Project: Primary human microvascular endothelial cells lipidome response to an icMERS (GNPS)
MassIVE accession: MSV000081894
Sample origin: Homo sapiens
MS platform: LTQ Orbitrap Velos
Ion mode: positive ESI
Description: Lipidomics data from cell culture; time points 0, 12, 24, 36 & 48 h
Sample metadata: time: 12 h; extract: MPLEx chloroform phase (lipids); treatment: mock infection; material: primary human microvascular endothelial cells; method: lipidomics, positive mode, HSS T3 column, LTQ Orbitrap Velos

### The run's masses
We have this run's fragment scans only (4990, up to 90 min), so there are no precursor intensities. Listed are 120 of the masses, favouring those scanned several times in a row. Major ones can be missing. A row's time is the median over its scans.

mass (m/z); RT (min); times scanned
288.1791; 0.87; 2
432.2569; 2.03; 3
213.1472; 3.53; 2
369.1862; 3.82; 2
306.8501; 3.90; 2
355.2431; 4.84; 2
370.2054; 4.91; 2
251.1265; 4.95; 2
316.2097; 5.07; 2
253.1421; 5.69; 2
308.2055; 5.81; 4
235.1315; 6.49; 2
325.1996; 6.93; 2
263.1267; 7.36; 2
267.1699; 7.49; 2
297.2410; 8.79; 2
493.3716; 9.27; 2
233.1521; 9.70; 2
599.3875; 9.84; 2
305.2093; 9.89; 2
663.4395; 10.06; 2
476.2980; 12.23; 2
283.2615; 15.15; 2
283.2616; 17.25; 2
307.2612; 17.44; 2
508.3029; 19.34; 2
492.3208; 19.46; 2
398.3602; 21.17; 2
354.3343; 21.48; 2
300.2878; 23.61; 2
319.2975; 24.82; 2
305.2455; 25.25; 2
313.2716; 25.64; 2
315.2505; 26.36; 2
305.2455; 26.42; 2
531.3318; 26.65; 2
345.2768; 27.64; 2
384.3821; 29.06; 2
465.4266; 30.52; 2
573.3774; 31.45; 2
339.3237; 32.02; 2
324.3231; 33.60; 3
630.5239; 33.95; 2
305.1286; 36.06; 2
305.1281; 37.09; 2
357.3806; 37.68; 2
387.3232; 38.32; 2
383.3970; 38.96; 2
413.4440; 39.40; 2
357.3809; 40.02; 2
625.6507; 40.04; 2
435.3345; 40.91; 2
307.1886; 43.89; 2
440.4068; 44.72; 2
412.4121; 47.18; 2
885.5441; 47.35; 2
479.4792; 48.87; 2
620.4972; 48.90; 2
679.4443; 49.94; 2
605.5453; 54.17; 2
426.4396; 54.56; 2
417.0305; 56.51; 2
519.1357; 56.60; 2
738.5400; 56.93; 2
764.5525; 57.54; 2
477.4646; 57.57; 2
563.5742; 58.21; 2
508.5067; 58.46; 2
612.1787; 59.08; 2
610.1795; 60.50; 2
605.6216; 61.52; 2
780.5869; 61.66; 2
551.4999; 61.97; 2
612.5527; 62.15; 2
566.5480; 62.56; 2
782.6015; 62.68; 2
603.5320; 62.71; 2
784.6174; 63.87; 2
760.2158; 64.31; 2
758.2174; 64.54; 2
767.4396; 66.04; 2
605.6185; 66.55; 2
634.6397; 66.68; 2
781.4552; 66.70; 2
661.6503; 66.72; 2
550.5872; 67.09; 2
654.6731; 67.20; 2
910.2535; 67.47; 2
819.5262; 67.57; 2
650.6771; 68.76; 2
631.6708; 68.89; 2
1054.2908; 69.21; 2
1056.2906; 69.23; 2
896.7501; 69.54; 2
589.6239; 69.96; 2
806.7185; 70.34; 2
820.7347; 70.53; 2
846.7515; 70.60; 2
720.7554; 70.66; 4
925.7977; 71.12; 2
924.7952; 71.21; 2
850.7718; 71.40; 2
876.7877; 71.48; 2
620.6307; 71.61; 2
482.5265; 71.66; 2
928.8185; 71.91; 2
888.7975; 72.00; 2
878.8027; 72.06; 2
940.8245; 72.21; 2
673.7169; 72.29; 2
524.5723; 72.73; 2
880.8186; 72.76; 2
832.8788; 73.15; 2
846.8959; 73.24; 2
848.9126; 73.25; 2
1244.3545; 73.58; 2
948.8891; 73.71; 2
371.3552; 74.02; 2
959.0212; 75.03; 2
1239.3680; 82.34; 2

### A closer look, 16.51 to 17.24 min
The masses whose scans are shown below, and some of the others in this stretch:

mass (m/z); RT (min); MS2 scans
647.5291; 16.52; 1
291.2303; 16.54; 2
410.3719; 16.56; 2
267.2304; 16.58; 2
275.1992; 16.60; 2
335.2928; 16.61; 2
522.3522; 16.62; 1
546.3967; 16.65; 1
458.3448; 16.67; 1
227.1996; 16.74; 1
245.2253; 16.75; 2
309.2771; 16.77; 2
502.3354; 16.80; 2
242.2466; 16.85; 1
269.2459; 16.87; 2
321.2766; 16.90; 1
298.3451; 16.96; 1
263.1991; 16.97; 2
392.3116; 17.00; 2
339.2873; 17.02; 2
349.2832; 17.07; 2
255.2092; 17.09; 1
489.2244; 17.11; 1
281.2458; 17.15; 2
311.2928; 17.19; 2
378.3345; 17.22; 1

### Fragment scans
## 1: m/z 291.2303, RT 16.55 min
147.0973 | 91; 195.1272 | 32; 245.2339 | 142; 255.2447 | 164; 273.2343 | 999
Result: Ion formula C19H31O2+; adduct and structure open. This scan alone may not settle the call. Much of the strong signal is not assigned to this ion.

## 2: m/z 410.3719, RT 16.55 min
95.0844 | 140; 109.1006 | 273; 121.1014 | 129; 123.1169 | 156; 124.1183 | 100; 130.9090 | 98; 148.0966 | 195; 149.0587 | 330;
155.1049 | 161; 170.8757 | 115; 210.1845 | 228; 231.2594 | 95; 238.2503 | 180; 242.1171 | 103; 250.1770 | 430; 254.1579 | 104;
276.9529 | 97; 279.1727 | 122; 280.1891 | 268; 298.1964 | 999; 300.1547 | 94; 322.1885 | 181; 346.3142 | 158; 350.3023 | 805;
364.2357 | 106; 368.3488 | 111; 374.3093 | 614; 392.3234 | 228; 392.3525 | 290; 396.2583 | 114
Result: Low-mass fragments fit 148.0966 C6H14NO3+, 123.1169 C9H15+, 109.1006 C8H13+, 95.0844 C7H11+.

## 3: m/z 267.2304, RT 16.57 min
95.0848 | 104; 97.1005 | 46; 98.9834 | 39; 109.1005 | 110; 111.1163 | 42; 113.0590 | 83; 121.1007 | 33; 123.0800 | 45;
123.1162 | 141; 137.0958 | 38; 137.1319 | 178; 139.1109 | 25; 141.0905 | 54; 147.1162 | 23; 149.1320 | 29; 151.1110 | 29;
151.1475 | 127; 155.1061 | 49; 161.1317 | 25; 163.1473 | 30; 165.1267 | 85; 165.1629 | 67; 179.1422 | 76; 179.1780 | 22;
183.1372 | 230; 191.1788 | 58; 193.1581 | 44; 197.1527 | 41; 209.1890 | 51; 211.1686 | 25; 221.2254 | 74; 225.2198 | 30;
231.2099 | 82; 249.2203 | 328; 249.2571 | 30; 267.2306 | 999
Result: Ion C17H31O2+, likely [M+H]+ of C17H30O2; structure open. (p = 0.75).
Ranked candidates for C17H30O2 [M+H]+:
- 4-dodecyl-2-methyl-2H-furan-5-one, CCCCCCCCCCCCC1=CC(C)OC1=O: 0.22
- Capensifuranone, CCCC(C)CC(C)CC(C)C1OC(=O)C(C)=C1C: 0.07
- 2-heptyl-4-hexyl-2H-furan-5-one, CCCCCCCC1C=C(CCCCCC)C(=O)O1: 0.06
- none of these: 0.65
Peak formulas, by exact mass:
- m/z 267.2306 C17H31O2+ precursor
- m/z 249.2203 C17H29O+ loss of H2O
- m/z 231.2099 C17H27+ loss of 2 H2O
- m/z 225.2198 C15H29O+ loss of C2H2O
- m/z 221.2254 C16H29+ loss of CH2O2
- m/z 211.1686 C13H23O2+ loss of C4H8
- m/z 209.1890 C14H25O+ loss of C3H6O
- m/z 197.1527 C12H21O2+ loss of C5H10
- m/z 193.1581 C13H21O+ loss of C4H10O
- m/z 191.1788 C14H23+ loss of C3H8O2
- m/z 183.1372 C11H19O2+ loss of C6H12
- m/z 179.1780 C13H23+ loss of C4H8O2
- m/z 179.1422 C12H19O+ loss of C5H12O
- m/z 165.1629 C12H21+ loss of C5H10O2
- m/z 165.1267 C11H17O+ loss of C6H14O
- m/z 163.1473 C12H19+ loss of C5H12O2
- m/z 155.1061 C9H15O2+ loss of C8H16
- m/z 151.1475 C11H19+ loss of C6H12O2
- m/z 151.1110 C10H15O+ loss of C7H16O
- m/z 149.1320 C11H17+ loss of C6H14O2
- m/z 141.0905 C8H13O2+ loss of C9H18
- m/z 139.1109 C9H15O+ loss of C8H16O
- m/z 137.1319 C10H17+ loss of C7H14O2
- m/z 137.0958 C9H13O+ loss of C8H18O
- m/z 123.1162 C9H15+ loss of C8H16O2
- m/z 123.0800 C8H11O+ loss of C9H20O
- m/z 121.1007 C9H13+ loss of C8H18O2
- m/z 113.0590 C6H9O2+ loss of C11H22
- m/z 111.1163 C8H15+ loss of C9H16O2
- m/z 109.1005 C8H13+ loss of C9H18O2
- m/z 97.1005 C7H13+ loss of C10H18O2
- m/z 95.0848 C7H11+ loss of C10H20O2

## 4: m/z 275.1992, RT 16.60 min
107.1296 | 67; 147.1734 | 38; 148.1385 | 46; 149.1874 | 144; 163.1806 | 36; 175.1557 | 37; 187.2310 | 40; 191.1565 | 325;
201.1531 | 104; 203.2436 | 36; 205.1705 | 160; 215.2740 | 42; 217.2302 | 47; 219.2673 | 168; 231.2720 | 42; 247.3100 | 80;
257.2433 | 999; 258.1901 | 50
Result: Ion formula C18H27O2+; adduct and structure open. This scan alone may not settle the call. Much of the strong signal is not assigned to this ion.

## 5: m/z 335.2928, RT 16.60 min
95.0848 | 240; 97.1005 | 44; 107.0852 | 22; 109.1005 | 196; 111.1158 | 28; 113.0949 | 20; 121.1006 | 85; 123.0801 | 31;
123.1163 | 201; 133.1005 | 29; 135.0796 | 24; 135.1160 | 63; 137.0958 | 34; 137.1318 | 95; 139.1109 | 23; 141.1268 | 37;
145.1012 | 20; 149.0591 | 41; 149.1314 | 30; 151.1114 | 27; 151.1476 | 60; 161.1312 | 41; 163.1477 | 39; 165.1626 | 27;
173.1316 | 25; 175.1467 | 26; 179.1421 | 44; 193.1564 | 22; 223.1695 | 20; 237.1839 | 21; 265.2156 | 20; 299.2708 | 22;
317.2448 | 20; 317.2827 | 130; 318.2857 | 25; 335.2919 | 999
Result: Ion C22H39O2+, likely [M+H]+ of C22H38O2; structure open. (p = 0.84). Class: Fatty Acyls.
Peak formulas, by exact mass:
- m/z 335.2919 C22H39O2+ precursor
- m/z 317.2827 C22H37O+ loss of H2O
- m/z 299.2708 C22H35+ loss of 2 H2O
- m/z 265.2156 C17H29O2+ loss of C5H10
- m/z 237.1839 C15H25O2+ loss of C7H14
- m/z 179.1421 C12H19O+ loss of C10H20O
- m/z 175.1467 C13H19+ loss of C9H20O2
- m/z 173.1316 C13H17+
- m/z 165.1626 C12H21+ loss of C10H18O2
- m/z 163.1477 C12H19+ loss of C10H20O2
- m/z 161.1312 C12H17+ loss of C10H22O2
- m/z 151.1476 C11H19+ loss of C11H20O2
- m/z 151.1114 C10H15O+ loss of C12H24O
- m/z 149.1314 C11H17+ loss of C11H22O2
- m/z 145.1012 C11H13+
- m/z 141.1268 C9H17O+ loss of C13H22O
- m/z 139.1109 C9H15O+ loss of C13H24O
- m/z 137.1318 C10H17+ loss of C12H22O2
- m/z 137.0958 C9H13O+ loss of C13H26O
- m/z 135.1160 C10H15+
- m/z 135.0796 C9H11O+
- m/z 133.1005 C10H13+
- m/z 123.1163 C9H15+
- m/z 123.0801 C8H11O+
- m/z 121.1006 C9H13+
- m/z 113.0949 C7H13O+
- m/z 111.1158 C8H15+
- m/z 109.1005 C8H13+
- m/z 107.0852 C8H11+
- m/z 97.1005 C7H13+
- m/z 95.0848 C7H11+

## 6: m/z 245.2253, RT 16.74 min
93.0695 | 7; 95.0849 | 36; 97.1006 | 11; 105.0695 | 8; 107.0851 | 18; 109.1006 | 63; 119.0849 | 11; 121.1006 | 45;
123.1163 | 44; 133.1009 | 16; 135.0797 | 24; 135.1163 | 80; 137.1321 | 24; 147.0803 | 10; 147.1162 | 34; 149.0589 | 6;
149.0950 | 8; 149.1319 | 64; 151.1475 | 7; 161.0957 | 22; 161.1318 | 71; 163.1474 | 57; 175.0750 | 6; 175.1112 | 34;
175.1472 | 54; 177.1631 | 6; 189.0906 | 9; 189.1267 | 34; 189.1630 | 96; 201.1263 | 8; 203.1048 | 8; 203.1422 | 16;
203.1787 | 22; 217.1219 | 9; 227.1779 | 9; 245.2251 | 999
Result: Ion formula C18H29+; adduct and structure open. (p = 0.99).
Peak formulas, by exact mass:
- m/z 245.2251 C18H29+ precursor
- m/z 203.1787 C15H23+ loss of C3H6
- m/z 189.1630 C14H21+ loss of C4H8
- m/z 177.1631 C13H21+ loss of C5H8
- m/z 175.1472 C13H19+ loss of C5H10
- m/z 163.1474 C12H19+ loss of C6H10
- m/z 161.1318 C12H17+ loss of C6H12
- m/z 151.1475 C11H19+ loss of C7H10
- m/z 149.1319 C11H17+ loss of C7H12
- m/z 147.1162 C11H15+ loss of C7H14
- m/z 137.1321 C10H17+ loss of C8H12
- m/z 135.1163 C10H15+ loss of C8H14
- m/z 133.1009 C10H13+ loss of C8H16
- m/z 123.1163 C9H15+ loss of C9H14
- m/z 121.1006 C9H13+ loss of C9H16
- m/z 119.0849 C9H11+ loss of C9H18
- m/z 109.1006 C8H13+ loss of C10H16
- m/z 107.0851 C8H11+ loss of C10H18
- m/z 105.0695 C8H9+ loss of C10H20
- m/z 97.1006 C7H13+ loss of C11H16
- m/z 95.0849 C7H11+ loss of C11H18
- m/z 93.0695 C7H9+ loss of C11H20

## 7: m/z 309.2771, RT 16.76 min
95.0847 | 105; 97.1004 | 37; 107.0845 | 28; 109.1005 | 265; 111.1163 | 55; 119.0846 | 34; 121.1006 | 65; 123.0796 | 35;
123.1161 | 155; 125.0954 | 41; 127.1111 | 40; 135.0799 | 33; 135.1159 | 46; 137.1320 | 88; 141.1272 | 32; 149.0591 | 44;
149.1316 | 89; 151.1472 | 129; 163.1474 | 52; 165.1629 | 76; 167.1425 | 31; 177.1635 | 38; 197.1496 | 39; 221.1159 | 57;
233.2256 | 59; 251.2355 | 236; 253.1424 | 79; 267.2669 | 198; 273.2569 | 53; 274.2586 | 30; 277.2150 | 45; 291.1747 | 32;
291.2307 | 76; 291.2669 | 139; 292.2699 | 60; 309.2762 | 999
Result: Ion formula C20H37O2+; adduct and structure open. (p = 1.00).
Peak formulas, by exact mass:
- m/z 309.2762 C20H37O2+ precursor
- m/z 291.2669 C20H35O+ loss of H2O
- m/z 273.2569 C20H33+ loss of 2 H2O
- m/z 267.2669 C18H35O+ loss of C2H2O
- m/z 251.2355 C17H31O+ loss of C3H6O
- m/z 233.2256 C17H29+ loss of C3H8O2
- m/z 177.1635 C13H21+ loss of C7H16O2
- m/z 167.1425 C11H19O+ loss of C9H18O
- m/z 165.1629 C12H21+ loss of C8H16O2
- m/z 163.1474 C12H19+ loss of C8H18O2
- m/z 151.1472 C11H19+ loss of C9H18O2
- m/z 149.1316 C11H17+ loss of C9H20O2
- m/z 141.1272 C9H17O+ loss of C11H20O
- m/z 137.1320 C10H17+ loss of C10H20O2
- m/z 135.1159 C10H15+ loss of C10H22O2
- m/z 135.0799 C9H11O+
- m/z 127.1111 C8H15O+ loss of C12H22O
- m/z 125.0954 C8H13O+ loss of C12H24O
- m/z 123.1161 C9H15+ loss of C11H22O2
- m/z 123.0796 C8H11O+ loss of C12H26O
- m/z 121.1006 C9H13+ loss of C11H24O2
- m/z 119.0846 C9H11+
- m/z 111.1163 C8H15+ loss of C12H22O2
- m/z 109.1005 C8H13+
- m/z 107.0845 C8H11+
- m/z 97.1004 C7H13+
- m/z 95.0847 C7H11+

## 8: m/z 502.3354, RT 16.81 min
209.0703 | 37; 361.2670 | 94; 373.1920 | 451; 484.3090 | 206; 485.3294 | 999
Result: Ion formula C26H48NO8+; adduct and structure open. This scan alone may not settle the call. Much of the strong signal is not assigned to this ion.

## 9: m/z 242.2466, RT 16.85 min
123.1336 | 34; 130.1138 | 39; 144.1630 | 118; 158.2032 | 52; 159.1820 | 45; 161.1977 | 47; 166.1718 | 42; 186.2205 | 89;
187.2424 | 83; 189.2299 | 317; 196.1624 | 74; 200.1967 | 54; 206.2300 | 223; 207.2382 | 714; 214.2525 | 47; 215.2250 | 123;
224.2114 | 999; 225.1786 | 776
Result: Best ion formula, uncertain: C15H32NO+. Much of the strong signal is not assigned to this ion.

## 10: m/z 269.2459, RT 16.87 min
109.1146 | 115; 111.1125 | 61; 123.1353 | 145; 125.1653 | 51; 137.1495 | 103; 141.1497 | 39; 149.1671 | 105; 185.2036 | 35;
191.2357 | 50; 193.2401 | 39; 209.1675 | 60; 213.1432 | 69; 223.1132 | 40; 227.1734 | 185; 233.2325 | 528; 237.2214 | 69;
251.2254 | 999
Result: Ion formula C17H33O2+; adduct and structure open. This scan alone may not settle the call. Much of the strong signal is not assigned to this ion.

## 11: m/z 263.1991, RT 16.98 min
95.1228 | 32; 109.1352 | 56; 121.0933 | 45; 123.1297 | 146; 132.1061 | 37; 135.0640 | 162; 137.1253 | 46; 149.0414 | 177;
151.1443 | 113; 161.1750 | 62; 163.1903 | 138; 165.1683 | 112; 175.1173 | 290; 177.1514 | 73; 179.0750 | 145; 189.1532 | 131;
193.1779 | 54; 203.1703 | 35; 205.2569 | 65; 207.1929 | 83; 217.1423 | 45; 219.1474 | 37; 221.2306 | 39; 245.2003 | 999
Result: Ion formula C17H27O2+; adduct and structure open. This scan alone may not settle the call. Much of the strong signal is not assigned to this ion.

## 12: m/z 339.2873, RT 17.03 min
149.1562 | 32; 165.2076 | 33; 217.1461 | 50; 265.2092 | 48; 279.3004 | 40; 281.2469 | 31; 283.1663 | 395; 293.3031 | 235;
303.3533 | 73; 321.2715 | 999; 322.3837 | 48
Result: Ion formula C21H39O3+; adduct and structure open. This scan alone may not settle the call. Much of the strong signal is not assigned to this ion.

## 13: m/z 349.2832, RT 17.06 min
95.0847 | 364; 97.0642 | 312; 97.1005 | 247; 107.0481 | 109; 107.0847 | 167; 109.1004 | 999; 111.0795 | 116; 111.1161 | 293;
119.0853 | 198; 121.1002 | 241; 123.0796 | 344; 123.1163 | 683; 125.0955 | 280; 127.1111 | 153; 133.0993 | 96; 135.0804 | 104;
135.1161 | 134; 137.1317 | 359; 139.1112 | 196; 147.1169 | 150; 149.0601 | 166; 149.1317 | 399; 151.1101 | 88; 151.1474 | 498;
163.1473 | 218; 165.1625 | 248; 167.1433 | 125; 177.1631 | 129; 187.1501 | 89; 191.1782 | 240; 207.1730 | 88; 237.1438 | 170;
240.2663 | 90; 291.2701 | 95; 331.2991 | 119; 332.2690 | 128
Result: Low-mass fragments fit 165.1625 C12H21+, 163.1473 C12H19+, 151.1474 C11H19+, 149.1317 C11H17+, 139.1112 C9H15O+, 137.1317 C10H17+, 135.1161 C10H15+, 135.0804 C9H11O+, 127.1111 C8H15O+, 125.0955 C8H13O+, 123.1163 C9H15+, 123.0796 C8H11O+, 121.1002 C9H13+, 119.0853 C9H11+, 111.1161 C8H15+, 109.1004 C8H13+, 107.0847 C8H11+, 97.1005 C7H13+, 97.0642 C6H9O+, 95.0847 C7H11+.

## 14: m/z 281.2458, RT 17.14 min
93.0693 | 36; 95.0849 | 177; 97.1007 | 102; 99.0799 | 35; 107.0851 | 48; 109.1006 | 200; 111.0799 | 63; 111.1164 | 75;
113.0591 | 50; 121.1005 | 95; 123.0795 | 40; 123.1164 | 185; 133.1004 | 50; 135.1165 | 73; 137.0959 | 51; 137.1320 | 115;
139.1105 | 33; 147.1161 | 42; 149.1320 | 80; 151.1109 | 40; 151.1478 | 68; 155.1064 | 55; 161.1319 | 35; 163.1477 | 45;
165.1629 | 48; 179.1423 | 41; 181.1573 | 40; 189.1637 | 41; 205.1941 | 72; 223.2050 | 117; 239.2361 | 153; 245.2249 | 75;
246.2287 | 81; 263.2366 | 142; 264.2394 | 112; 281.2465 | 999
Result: Ion formula C18H33O2+; adduct and structure open. (p = 1.00).
Peak formulas, by exact mass:
- m/z 281.2465 C18H33O2+ precursor
- m/z 263.2366 C18H31O+ loss of H2O
- m/z 245.2249 C18H29+ loss of 2 H2O
- m/z 239.2361 C16H31O+ loss of C2H2O
- m/z 223.2050 C15H27O+ loss of C3H6O
- m/z 205.1941 C15H25+ loss of C3H8O2
- m/z 181.1573 C12H21O+ loss of C6H12O
- m/z 179.1423 C12H19O+ loss of C6H14O
- m/z 165.1629 C12H21+ loss of C6H12O2
- m/z 163.1477 C12H19+ loss of C6H14O2
- m/z 155.1064 C9H15O2+ loss of C9H18
- m/z 151.1478 C11H19+ loss of C7H14O2
- m/z 151.1109 C10H15O+ loss of C8H18O
- m/z 149.1320 C11H17+ loss of C7H16O2
- m/z 147.1161 C11H15+
- m/z 139.1105 C9H15O+ loss of C9H18O
- m/z 137.1320 C10H17+ loss of C8H16O2
- m/z 137.0959 C9H13O+ loss of C9H20O
- m/z 135.1165 C10H15+ loss of C8H18O2
- m/z 133.1004 C10H13+
- m/z 123.1164 C9H15+ loss of C9H18O2
- m/z 123.0795 C8H11O+ loss of C10H22O
- m/z 121.1005 C9H13+ loss of C9H20O2
- m/z 113.0591 C6H9O2+ loss of C12H24
- m/z 111.1164 C8H15+ loss of C10H18O2
- m/z 111.0799 C7H11O+ loss of C11H22O
- m/z 109.1006 C8H13+ loss of C10H20O2
- m/z 107.0851 C8H11+ loss of C10H22O2
- m/z 99.0799 C6H11O+ loss of C12H22O
- m/z 97.1007 C7H13+ loss of C11H20O2
- m/z 95.0849 C7H11+ loss of C11H22O2
- m/z 93.0693 C7H9+ loss of C11H24O2

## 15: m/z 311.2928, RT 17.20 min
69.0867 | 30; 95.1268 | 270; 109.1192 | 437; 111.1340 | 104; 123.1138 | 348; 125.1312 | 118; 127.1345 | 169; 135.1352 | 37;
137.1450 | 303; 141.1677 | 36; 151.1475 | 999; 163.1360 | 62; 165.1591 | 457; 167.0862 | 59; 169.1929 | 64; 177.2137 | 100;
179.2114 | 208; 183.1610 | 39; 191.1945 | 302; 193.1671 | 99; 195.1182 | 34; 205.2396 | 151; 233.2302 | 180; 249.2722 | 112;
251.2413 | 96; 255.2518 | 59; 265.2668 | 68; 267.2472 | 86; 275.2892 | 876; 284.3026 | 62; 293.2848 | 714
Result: Ion C20H39O2+, likely [M+H]+ of C20H38O2; structure open. Much of the strong signal is not assigned to this ion.

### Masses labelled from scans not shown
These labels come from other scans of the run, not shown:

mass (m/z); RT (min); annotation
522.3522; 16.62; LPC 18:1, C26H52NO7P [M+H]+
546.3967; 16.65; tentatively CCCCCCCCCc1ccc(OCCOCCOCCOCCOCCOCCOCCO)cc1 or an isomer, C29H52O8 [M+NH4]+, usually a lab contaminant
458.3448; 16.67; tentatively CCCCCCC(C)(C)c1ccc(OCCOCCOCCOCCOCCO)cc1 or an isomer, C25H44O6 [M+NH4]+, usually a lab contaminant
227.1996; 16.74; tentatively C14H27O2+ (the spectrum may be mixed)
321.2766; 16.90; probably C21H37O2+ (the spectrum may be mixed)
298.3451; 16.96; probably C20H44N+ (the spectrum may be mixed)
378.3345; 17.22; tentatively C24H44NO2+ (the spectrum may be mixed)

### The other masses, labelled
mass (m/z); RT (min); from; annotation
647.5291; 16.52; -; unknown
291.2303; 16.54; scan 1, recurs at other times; probably C19H31O2+ (the spectrum may be mixed) (perhaps background, or a peak's tail)
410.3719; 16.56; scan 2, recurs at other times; unknown (perhaps background, or a peak's tail)
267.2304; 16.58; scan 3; probably C17H30O2 [M+H]+
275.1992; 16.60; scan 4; probably C18H27O2+ (the spectrum may be mixed)
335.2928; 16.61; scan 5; probably C22H38O2 [M+H]+
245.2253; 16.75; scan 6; C18H29+
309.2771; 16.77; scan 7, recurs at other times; C20H37O2+ (perhaps background, or a peak's tail)
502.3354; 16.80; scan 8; probably C26H48NO8+ (the spectrum may be mixed)
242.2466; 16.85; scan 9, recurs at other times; tentatively C15H32NO+ (the spectrum may be mixed) (perhaps background, or a peak's tail)
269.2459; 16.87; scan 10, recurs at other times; probably C17H33O2+ (the spectrum may be mixed) (perhaps background, or a peak's tail)
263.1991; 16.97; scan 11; probably C17H27O2+ (the spectrum may be mixed)
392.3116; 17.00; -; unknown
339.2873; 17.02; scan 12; probably C21H39O3+ (the spectrum may be mixed)
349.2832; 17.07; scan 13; unknown
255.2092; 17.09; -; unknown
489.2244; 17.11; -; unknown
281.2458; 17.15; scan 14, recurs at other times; C18H33O2+ (perhaps background, or a peak's tail)
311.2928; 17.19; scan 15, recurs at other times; probably C20H38O2 [M+H]+ (the spectrum may be mixed) (perhaps background, or a peak's tail)